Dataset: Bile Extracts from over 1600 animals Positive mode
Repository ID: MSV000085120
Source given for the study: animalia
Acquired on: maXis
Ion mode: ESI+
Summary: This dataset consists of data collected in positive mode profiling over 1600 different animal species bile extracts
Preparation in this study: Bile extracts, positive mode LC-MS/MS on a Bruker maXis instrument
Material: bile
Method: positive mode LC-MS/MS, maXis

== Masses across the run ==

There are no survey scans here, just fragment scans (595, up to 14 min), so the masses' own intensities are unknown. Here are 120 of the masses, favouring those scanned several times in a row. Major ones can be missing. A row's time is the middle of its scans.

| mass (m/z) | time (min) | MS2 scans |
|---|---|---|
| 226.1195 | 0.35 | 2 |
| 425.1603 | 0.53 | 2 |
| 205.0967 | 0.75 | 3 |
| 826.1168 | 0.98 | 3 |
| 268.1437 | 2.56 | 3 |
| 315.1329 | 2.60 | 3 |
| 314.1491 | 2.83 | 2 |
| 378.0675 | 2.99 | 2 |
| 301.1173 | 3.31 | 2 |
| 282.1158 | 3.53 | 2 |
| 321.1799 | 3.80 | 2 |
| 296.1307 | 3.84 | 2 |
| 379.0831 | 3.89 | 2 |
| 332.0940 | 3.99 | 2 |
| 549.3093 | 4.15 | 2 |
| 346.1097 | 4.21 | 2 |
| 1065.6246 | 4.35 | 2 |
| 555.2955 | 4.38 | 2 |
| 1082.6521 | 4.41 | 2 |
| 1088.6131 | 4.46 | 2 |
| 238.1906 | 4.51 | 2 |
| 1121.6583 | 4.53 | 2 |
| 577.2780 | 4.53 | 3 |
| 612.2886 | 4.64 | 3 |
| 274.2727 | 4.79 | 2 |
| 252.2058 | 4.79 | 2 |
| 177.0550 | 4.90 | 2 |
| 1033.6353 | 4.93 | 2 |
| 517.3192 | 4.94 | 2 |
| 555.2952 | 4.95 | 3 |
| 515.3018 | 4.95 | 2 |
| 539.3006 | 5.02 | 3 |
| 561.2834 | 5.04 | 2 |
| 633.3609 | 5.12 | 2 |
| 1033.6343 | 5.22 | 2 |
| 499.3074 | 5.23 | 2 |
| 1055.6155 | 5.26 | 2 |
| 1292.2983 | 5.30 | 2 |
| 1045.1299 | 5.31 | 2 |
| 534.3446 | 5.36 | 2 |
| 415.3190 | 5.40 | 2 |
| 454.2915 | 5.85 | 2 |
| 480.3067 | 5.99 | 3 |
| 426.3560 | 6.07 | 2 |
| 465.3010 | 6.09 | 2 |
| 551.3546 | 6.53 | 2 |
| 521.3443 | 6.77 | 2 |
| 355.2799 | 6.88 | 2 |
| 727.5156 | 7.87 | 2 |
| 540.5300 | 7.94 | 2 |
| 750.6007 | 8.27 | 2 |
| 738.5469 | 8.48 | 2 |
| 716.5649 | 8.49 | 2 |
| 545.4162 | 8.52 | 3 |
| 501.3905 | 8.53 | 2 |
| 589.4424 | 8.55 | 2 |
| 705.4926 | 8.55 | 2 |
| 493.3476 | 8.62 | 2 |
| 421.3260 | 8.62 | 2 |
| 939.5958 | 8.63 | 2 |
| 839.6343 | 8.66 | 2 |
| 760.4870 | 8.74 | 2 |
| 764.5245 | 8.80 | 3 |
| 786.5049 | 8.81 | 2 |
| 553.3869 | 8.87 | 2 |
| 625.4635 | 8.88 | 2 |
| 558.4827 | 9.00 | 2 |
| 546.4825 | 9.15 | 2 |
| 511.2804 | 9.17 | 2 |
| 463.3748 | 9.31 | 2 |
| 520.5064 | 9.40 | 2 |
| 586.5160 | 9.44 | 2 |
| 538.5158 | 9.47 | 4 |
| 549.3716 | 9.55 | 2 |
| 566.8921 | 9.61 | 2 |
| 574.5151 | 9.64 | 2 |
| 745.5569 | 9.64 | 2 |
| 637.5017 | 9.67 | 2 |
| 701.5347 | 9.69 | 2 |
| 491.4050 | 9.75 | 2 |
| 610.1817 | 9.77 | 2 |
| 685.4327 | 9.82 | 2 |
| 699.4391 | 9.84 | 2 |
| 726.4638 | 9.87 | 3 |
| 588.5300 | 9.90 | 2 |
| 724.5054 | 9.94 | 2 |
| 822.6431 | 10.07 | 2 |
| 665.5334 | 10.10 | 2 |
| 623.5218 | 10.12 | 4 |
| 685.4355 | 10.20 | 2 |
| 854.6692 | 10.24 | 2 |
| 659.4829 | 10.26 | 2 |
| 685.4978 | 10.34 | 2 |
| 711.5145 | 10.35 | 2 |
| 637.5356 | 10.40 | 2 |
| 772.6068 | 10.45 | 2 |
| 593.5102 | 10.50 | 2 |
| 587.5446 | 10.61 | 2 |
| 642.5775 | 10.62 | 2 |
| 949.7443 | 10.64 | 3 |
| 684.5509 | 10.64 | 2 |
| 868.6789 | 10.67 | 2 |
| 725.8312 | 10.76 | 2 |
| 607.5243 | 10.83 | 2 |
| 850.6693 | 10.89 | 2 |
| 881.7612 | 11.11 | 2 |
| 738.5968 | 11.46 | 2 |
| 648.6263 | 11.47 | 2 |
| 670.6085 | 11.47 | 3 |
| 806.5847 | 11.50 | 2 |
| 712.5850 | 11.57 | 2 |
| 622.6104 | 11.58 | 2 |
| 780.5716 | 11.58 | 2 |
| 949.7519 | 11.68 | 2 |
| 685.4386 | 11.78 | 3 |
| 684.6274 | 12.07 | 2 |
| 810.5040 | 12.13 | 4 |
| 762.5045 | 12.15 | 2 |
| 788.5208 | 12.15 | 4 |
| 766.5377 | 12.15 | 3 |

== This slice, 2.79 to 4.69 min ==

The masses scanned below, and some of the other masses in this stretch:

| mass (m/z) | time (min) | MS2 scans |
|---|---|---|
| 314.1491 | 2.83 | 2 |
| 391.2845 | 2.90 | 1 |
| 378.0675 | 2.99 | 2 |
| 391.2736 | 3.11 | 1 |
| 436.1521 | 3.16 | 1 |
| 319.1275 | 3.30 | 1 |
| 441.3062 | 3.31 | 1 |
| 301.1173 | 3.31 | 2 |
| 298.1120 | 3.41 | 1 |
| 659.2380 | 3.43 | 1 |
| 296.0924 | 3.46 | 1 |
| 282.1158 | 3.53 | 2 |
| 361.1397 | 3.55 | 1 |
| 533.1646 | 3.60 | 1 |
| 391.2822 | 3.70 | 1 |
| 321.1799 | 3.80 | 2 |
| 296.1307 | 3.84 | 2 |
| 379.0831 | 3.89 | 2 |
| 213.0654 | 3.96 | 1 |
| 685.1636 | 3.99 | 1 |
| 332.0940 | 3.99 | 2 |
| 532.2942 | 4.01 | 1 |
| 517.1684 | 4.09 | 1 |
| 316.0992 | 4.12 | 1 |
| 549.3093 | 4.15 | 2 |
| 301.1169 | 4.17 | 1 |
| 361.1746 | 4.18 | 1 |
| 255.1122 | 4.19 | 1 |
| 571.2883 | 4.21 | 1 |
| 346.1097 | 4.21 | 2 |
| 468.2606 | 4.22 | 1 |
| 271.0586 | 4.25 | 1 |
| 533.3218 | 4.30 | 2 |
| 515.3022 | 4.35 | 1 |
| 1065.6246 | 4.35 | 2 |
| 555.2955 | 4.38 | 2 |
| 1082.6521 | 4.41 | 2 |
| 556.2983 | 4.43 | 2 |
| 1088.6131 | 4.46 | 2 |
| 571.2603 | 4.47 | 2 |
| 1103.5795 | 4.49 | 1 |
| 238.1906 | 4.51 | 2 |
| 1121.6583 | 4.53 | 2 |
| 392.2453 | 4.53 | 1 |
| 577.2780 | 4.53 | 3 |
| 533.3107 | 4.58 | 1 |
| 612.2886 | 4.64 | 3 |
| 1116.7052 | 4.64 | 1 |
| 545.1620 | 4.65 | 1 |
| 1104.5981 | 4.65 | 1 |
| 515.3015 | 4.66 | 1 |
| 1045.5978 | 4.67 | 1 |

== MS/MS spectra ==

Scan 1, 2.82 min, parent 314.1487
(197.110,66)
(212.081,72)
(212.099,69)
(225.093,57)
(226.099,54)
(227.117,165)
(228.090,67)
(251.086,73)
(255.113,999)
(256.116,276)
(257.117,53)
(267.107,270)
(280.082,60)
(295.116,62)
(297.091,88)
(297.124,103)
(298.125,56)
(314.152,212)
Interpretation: Tentative composition C17H20N3O3+. Estimated probability 0.80.
Fragment ions: 314.152 C17H20N3O3+ precursor; 297.124 C17H17N2O3+ loss of NH3; 255.113 C15H15N2O2+ loss of C2H5NO; 227.117 C14H15N2O+ loss of C3H5NO2; 212.081 C12H10N3O+ loss of C5H10O2

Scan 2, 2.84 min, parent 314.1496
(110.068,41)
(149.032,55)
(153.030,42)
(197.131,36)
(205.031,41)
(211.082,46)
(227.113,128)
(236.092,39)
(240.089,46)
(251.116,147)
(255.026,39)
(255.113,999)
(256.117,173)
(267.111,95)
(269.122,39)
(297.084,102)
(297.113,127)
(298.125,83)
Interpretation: Tentative composition C17H20N3O3+. Estimated probability 0.54.
Fragment ions: 267.111 C16H15N2O2+ loss of CH5NO; 255.113 C15H15N2O2+ loss of C2H5NO; 153.030 C6H5N2O3+ loss of C11H15N

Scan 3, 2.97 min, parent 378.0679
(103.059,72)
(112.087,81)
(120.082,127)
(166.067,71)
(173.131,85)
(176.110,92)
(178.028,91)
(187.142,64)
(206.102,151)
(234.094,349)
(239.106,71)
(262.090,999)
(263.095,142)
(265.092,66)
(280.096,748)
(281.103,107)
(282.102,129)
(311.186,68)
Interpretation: Formula candidates: C15H18FKN3O3S+, score 0.47.

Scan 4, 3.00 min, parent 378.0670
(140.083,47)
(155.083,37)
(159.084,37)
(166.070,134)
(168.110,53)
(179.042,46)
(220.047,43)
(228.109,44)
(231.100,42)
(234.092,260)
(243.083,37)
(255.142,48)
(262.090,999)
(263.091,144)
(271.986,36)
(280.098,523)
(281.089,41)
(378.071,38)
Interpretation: No annotation.

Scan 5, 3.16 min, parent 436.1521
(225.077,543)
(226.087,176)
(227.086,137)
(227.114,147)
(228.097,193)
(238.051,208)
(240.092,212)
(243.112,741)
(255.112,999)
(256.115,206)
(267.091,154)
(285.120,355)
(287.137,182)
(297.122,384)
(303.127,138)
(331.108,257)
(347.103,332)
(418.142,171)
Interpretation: Formula candidates: C20H26N3O6S+, score 0.52. If right, neutral C20H25N3O6S, [M+H]+. If C20H26N3O6S+: fragments: 418.142 C20H24N3O5S+, 303.127 C14H23O5S+, 297.122 C17H17N2O3+, 255.112 C15H15N2O2+, 243.112 C14H15N2O2+, 228.097 C9H14N3O4+, 225.077 C11H13O5+. Precursor loses H2O to 418.142.

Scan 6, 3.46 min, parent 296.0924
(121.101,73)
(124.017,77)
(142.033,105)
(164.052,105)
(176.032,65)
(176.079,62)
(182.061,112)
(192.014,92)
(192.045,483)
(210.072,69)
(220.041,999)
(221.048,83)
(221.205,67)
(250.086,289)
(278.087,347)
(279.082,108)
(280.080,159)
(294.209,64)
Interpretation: Precursor loses CH2O2 to 250.086, C5H8O4 to 164.052.

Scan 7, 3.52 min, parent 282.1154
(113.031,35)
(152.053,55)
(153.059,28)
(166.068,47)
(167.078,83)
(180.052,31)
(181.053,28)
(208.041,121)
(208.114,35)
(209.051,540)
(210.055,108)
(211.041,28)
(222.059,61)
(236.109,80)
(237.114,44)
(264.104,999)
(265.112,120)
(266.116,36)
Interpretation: Formula candidates: C14H20NO3S+, score 0.53. If right, neutral C14H19NO3S, [M+H]+. If C14H20NO3S+: assigned ions: 264.104 C14H18NO2S+, 236.109 C13H18NOS+, 222.059 C11H12NO2S+, 208.041 C10H10NO2S+, 166.068 C9H12NS+, 152.053 C8H10NS+. Precursor loses H2O to 264.104.

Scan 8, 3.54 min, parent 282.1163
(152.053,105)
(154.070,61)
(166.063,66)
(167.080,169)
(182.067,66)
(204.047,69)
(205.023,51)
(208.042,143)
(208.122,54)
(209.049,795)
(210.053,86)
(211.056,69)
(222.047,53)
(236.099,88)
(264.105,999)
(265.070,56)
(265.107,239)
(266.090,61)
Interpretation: Formula candidates: C14H20NO3S+, score 0.11. Precursor loses H2O to 264.105.

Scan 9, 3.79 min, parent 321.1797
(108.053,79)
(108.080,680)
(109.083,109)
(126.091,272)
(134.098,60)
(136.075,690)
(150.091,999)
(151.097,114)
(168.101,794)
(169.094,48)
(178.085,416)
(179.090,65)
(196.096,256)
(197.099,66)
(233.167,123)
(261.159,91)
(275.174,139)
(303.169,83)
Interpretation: C17H25N2O4+; most likely C17H24N2O4 as [M+H]+. No structure assigned. Estimated probability 0.89.
Fragment ions: 303.169 C17H23N2O3+ loss of H2O; 275.174 C16H23N2O2+ loss of CH2O2; 261.159 C15H21N2O2+ loss of C2H4O2; 196.096 C10H14NO3+ loss of C7H11NO; 178.085 C10H12NO2+ loss of C7H13NO2; 168.101 C9H14NO2+ loss of C8H11NO2; 150.091 C9H12NO+ loss of C8H13NO3; 136.075 C8H10NO+ loss of C9H15NO3; 126.091 C7H12NO+ loss of C10H13NO3; 108.080 C7H10N+

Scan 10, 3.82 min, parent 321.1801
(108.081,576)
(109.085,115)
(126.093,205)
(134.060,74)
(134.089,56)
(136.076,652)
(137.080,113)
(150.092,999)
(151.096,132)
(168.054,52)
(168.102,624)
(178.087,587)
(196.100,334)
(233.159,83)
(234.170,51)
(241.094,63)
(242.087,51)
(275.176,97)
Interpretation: C17H25N2O4+; most likely C17H24N2O4 as [M+H]+. No structure assigned. Estimated probability 0.88.
Fragment ions: 275.176 C16H23N2O2+ loss of CH2O2; 178.087 C10H12NO2+ loss of C7H13NO2; 168.102 C9H14NO2+ loss of C8H11NO2; 150.092 C9H12NO+ loss of C8H13NO3; 136.076 C8H10NO+ loss of C9H15NO3; 134.060 C8H8NO+ loss of C9H17NO3; 108.081 C7H10N+

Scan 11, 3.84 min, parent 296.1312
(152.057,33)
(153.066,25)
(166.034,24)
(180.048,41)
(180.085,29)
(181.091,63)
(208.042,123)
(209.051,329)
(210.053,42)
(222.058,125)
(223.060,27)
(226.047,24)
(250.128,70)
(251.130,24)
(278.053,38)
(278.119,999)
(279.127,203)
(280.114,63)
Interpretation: Formula candidates: C15H22NO3S+, score 0.84. If right, neutral C15H21NO3S, [M+H]+. If C15H22NO3S+: fragments: 278.119 C15H20NO2S+, 250.128 C14H20NOS+, 222.058 C11H12NO2S+, 208.042 C10H10NO2S+, 181.091 C7H17O3S+, 180.048 C9H10NOS+.

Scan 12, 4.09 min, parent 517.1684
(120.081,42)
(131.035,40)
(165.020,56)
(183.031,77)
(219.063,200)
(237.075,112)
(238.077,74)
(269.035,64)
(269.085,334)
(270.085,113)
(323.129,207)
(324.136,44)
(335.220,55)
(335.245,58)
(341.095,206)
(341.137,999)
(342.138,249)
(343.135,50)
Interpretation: Tentative composition C26H29O11+. Estimated probability 0.63.
Fragment ions: 343.135 C23H19O3+; 341.137 C20H21O5+ loss of C6H8O6; 323.129 C20H19O4+ loss of C6H10O7; 269.085 C9H17O9+; 237.075 C12H13O5+; 219.063 C12H11O4+

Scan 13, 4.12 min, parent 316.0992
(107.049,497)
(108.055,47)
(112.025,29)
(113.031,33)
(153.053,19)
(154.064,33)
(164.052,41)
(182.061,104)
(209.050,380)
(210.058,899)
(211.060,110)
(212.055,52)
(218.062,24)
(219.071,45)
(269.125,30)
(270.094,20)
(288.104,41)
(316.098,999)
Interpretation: Formula candidates: C11H17F3NO6+, score 0.09.

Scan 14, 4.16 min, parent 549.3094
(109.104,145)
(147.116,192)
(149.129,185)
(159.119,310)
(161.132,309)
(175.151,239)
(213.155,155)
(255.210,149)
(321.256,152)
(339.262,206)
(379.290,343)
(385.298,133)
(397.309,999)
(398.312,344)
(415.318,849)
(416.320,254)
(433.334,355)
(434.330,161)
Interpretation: Tentative composition C27H49O9S+.

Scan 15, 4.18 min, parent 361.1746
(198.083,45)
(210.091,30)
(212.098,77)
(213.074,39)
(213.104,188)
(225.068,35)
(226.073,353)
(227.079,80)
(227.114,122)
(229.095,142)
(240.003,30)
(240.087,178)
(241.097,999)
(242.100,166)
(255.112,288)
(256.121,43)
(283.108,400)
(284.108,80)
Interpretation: C19H25N2O5+; most likely C19H24N2O5 as [M+H]+. No structure assigned. Estimated probability 0.91.
Fragment ions: 283.108 C16H15N2O3+; 255.112 C15H15N2O2+ loss of C4H10O3; 241.097 C14H13N2O2+ loss of C5H12O3; 240.087 C11H14NO5+ loss of C8H11N; 213.104 C13H13N2O+ loss of C6H12O4

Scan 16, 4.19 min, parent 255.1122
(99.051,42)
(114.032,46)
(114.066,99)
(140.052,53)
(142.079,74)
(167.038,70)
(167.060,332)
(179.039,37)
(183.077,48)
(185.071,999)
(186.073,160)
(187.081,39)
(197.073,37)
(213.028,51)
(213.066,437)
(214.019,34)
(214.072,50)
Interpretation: C15H15N2O2+; most likely C15H14N2O2 as [M+H]+. No structure assigned. Estimated probability 0.96.
Fragment ions: 213.066 C12H9N2O2+ loss of C3H6; 185.071 C11H9N2O+ loss of C4H6O; 167.060 C11H7N2+ loss of C4H8O2

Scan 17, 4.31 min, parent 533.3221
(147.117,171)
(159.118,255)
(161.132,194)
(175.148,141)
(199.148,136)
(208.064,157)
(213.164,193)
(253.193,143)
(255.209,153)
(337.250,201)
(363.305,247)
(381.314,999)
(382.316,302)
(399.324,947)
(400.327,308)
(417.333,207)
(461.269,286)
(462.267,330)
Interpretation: C26H49N2O7S+; most likely C26H45NO7S as [M+NH4]+. No structure assigned. A better scan would help confirm this. Estimated probability 0.91.
Structure candidates for C26H45NO7S [M+NH4]+, most likely first: CC(CCC(=O)NCCS(=O)(=O)O)C1CCC2C3(O)CCC4CC(O)CCC4(C)C3CC(O)C12C, p=20%; CC(CCC(=O)NCCS(=O)(=O)O)C1CCC2(O)C3C(O)CC4CC(O)CCC4(C)C3CCC12C, p=14%; CC(CCC(=O)NCCS(=O)(=O)O)C1CCC2C3C(O)CC4CC(O)CCC4(C)C3(O)CCC12C, p=5%; Taurocholic acid, CC(CCC(=O)NCCS(=O)(=O)O)C1CCC2C3C(O)CC4CC(O)CCC4(C)C3CC(O)C12C, p=5%; none of these, p=56%
Fragment ions: 462.267 C26H40NO4S+; 461.269 C22H41N2O6S+ loss of C4H8O; 417.333 C22H45N2O5+ loss of C4H4O2S; 399.324 C22H43N2O4+ loss of C4H6O3S; 381.314 C22H41N2O3+ loss of C4H8O4S; 255.209 C19H27+; 253.193 C19H25+; 213.164 C16H21+; 208.064 C7H14NO4S+; 199.148 C15H19+; 175.148 C13H19+; 161.132 C12H17+; 159.118 C12H15+; 147.117 C11H15+

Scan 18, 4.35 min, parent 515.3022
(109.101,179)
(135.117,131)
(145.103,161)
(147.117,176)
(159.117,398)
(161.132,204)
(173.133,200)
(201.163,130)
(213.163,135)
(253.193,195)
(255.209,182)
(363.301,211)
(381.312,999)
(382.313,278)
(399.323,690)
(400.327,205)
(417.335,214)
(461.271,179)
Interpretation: Ion formula C27H47O7S+; adduct and structure open. Estimated probability 1.00. Likely class: Steroids and steroid derivatives.
Fragment ions: 461.271 C27H41O4S+ loss of 3 H2O; 417.335 C27H45O3+ loss of H2O4S; 255.209 C19H27+; 253.193 C19H25+; 213.163 C16H21+; 201.163 C15H21+; 173.133 C13H17+; 161.132 C12H17+; 159.117 C12H15+; 147.117 C11H15+; 135.117 C10H15+; 109.101 C8H13+

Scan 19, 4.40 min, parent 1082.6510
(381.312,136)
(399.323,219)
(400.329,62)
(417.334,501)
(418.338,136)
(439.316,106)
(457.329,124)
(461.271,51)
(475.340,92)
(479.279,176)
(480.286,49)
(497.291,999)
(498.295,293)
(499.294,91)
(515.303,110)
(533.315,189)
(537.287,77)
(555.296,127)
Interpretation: Ion formula C54H100NO16S2+; adduct and structure open. Another ion of the same compound would help confirm this. Estimated probability 0.94.
Fragment ions: 457.329 C29H45O4+; 417.334 C27H45O3+; 399.323 C27H43O2+; 381.312 C27H41O+

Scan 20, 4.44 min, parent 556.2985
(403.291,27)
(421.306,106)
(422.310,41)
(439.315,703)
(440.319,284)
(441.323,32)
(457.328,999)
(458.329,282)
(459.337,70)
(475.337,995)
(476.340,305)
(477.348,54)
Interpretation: C27H48NaO8S+; most likely C27H48O8S as [M+Na]+. No structure assigned. Estimated probability 0.83. Likely class: Steroids and steroid derivatives. What was isolated is the M+1 isotope of that ion.

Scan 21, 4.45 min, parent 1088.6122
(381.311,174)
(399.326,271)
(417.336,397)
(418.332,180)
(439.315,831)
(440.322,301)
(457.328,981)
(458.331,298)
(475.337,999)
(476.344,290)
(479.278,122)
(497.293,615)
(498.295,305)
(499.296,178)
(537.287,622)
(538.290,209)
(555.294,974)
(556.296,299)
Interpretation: Ion formula C54H96NaO16S2+; adduct and structure open. What was isolated is the M+1 isotope of that ion. Estimated probability 0.93.

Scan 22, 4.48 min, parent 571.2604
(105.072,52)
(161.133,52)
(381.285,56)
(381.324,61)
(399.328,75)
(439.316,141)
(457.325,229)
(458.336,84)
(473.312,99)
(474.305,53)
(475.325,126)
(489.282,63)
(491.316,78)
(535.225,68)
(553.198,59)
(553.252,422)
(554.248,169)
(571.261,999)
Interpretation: Precursor loses H2O to 553.252. Small ions: 161.133 C12H17+.

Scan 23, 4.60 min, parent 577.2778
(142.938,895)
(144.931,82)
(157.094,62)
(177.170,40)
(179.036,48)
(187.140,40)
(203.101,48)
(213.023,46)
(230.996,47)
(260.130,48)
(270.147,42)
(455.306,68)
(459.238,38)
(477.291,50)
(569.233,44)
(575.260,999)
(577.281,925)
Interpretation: Ion formula C29H46NaO8S+; adduct and structure open. Another ion of the same compound would help confirm this.

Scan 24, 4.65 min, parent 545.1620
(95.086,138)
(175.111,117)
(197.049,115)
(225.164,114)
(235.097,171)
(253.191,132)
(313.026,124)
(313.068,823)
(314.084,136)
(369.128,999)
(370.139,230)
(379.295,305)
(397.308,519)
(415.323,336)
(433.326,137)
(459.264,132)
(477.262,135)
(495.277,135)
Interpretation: Tentative composition C27H29O12+. Much of the strong signal is not assigned to this ion.

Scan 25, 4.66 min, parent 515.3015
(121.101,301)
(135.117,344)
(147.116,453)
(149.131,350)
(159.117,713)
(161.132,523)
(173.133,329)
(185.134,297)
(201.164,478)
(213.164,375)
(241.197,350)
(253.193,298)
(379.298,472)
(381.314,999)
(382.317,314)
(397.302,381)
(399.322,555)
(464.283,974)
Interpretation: Ion formula C27H47O7S+; adduct and structure open. Estimated probability 1.00.
Fragment ions: 213.164 C16H21+; 201.164 C15H21+; 185.134 C14H17+; 173.133 C13H17+; 161.132 C12H17+; 159.117 C12H15+; 149.131 C11H17+; 147.116 C11H15+; 135.117 C10H15+; 121.101 C9H13+

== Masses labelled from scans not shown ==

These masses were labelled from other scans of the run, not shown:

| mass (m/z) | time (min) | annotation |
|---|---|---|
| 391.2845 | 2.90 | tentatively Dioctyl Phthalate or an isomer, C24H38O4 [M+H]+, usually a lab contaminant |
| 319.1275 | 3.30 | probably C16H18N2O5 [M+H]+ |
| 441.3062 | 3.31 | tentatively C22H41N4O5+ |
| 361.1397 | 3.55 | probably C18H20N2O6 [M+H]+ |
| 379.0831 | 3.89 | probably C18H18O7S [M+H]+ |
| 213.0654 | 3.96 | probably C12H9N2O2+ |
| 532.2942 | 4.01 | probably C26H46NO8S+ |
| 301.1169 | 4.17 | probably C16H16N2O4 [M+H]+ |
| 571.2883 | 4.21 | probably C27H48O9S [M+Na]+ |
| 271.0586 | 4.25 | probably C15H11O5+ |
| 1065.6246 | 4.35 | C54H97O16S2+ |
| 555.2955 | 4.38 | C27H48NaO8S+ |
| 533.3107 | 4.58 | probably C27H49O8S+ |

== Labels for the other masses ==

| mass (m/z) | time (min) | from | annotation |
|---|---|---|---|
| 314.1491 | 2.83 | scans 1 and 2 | tentatively C17H20N3O3+ |
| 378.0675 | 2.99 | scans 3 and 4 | not assigned |
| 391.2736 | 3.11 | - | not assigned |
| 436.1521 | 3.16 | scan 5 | not assigned |
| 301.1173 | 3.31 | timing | probably [M+H-H2O]+ of the molecule that gives 319.1275 (C16H18N2O5) |
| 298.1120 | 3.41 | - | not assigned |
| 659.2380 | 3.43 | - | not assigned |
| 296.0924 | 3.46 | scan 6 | not assigned |
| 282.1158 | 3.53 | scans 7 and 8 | not assigned |
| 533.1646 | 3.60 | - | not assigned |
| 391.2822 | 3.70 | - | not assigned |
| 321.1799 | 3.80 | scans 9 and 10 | probably C17H24N2O4 [M+H]+ |
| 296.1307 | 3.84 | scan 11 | not assigned |
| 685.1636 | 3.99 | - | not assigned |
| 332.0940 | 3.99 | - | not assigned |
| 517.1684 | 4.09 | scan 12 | tentatively C26H29O11+ |
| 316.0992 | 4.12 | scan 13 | not assigned |
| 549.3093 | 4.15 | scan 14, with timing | probably [M+H]+ of the molecule that gives 571.2883 (C27H48O9S) |
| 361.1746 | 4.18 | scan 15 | probably C19H24N2O5 [M+H]+ |
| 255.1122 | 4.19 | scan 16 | probably C15H14N2O2 [M+H]+ |
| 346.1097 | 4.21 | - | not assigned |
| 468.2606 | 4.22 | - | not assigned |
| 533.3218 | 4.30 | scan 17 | probably C26H45NO7S [M+NH4]+ |
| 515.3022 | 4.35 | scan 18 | C27H47O7S+ |
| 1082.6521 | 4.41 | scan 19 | probably C54H100NO16S2+ |
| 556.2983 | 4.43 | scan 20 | perhaps an isotope peak of C27H48NaO8S+ |
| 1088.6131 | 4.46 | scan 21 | perhaps an isotope peak of C54H96NaO16S2+ |
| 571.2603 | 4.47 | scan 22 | not assigned |
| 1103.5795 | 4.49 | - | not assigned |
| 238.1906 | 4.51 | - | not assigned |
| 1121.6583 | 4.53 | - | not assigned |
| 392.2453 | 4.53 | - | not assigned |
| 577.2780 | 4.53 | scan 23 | probably C29H46NaO8S+ |
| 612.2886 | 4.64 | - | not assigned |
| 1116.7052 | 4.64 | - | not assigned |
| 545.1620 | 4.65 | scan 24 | tentatively C27H29O12+ (the spectrum may be mixed) |
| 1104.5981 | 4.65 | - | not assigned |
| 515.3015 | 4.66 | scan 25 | C27H47O7S+ |
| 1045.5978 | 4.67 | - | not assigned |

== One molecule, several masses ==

- At 3.30 min, 2 masses probably come from one molecule, C16H18N2O5: 319.1275 [M+H]+ and 301.1173 [M+H-H2O]+.
- At 4.21 min, 2 masses probably come from one molecule, C27H48O9S: 571.2883 [M+Na]+ and 549.3093 [M+H]+.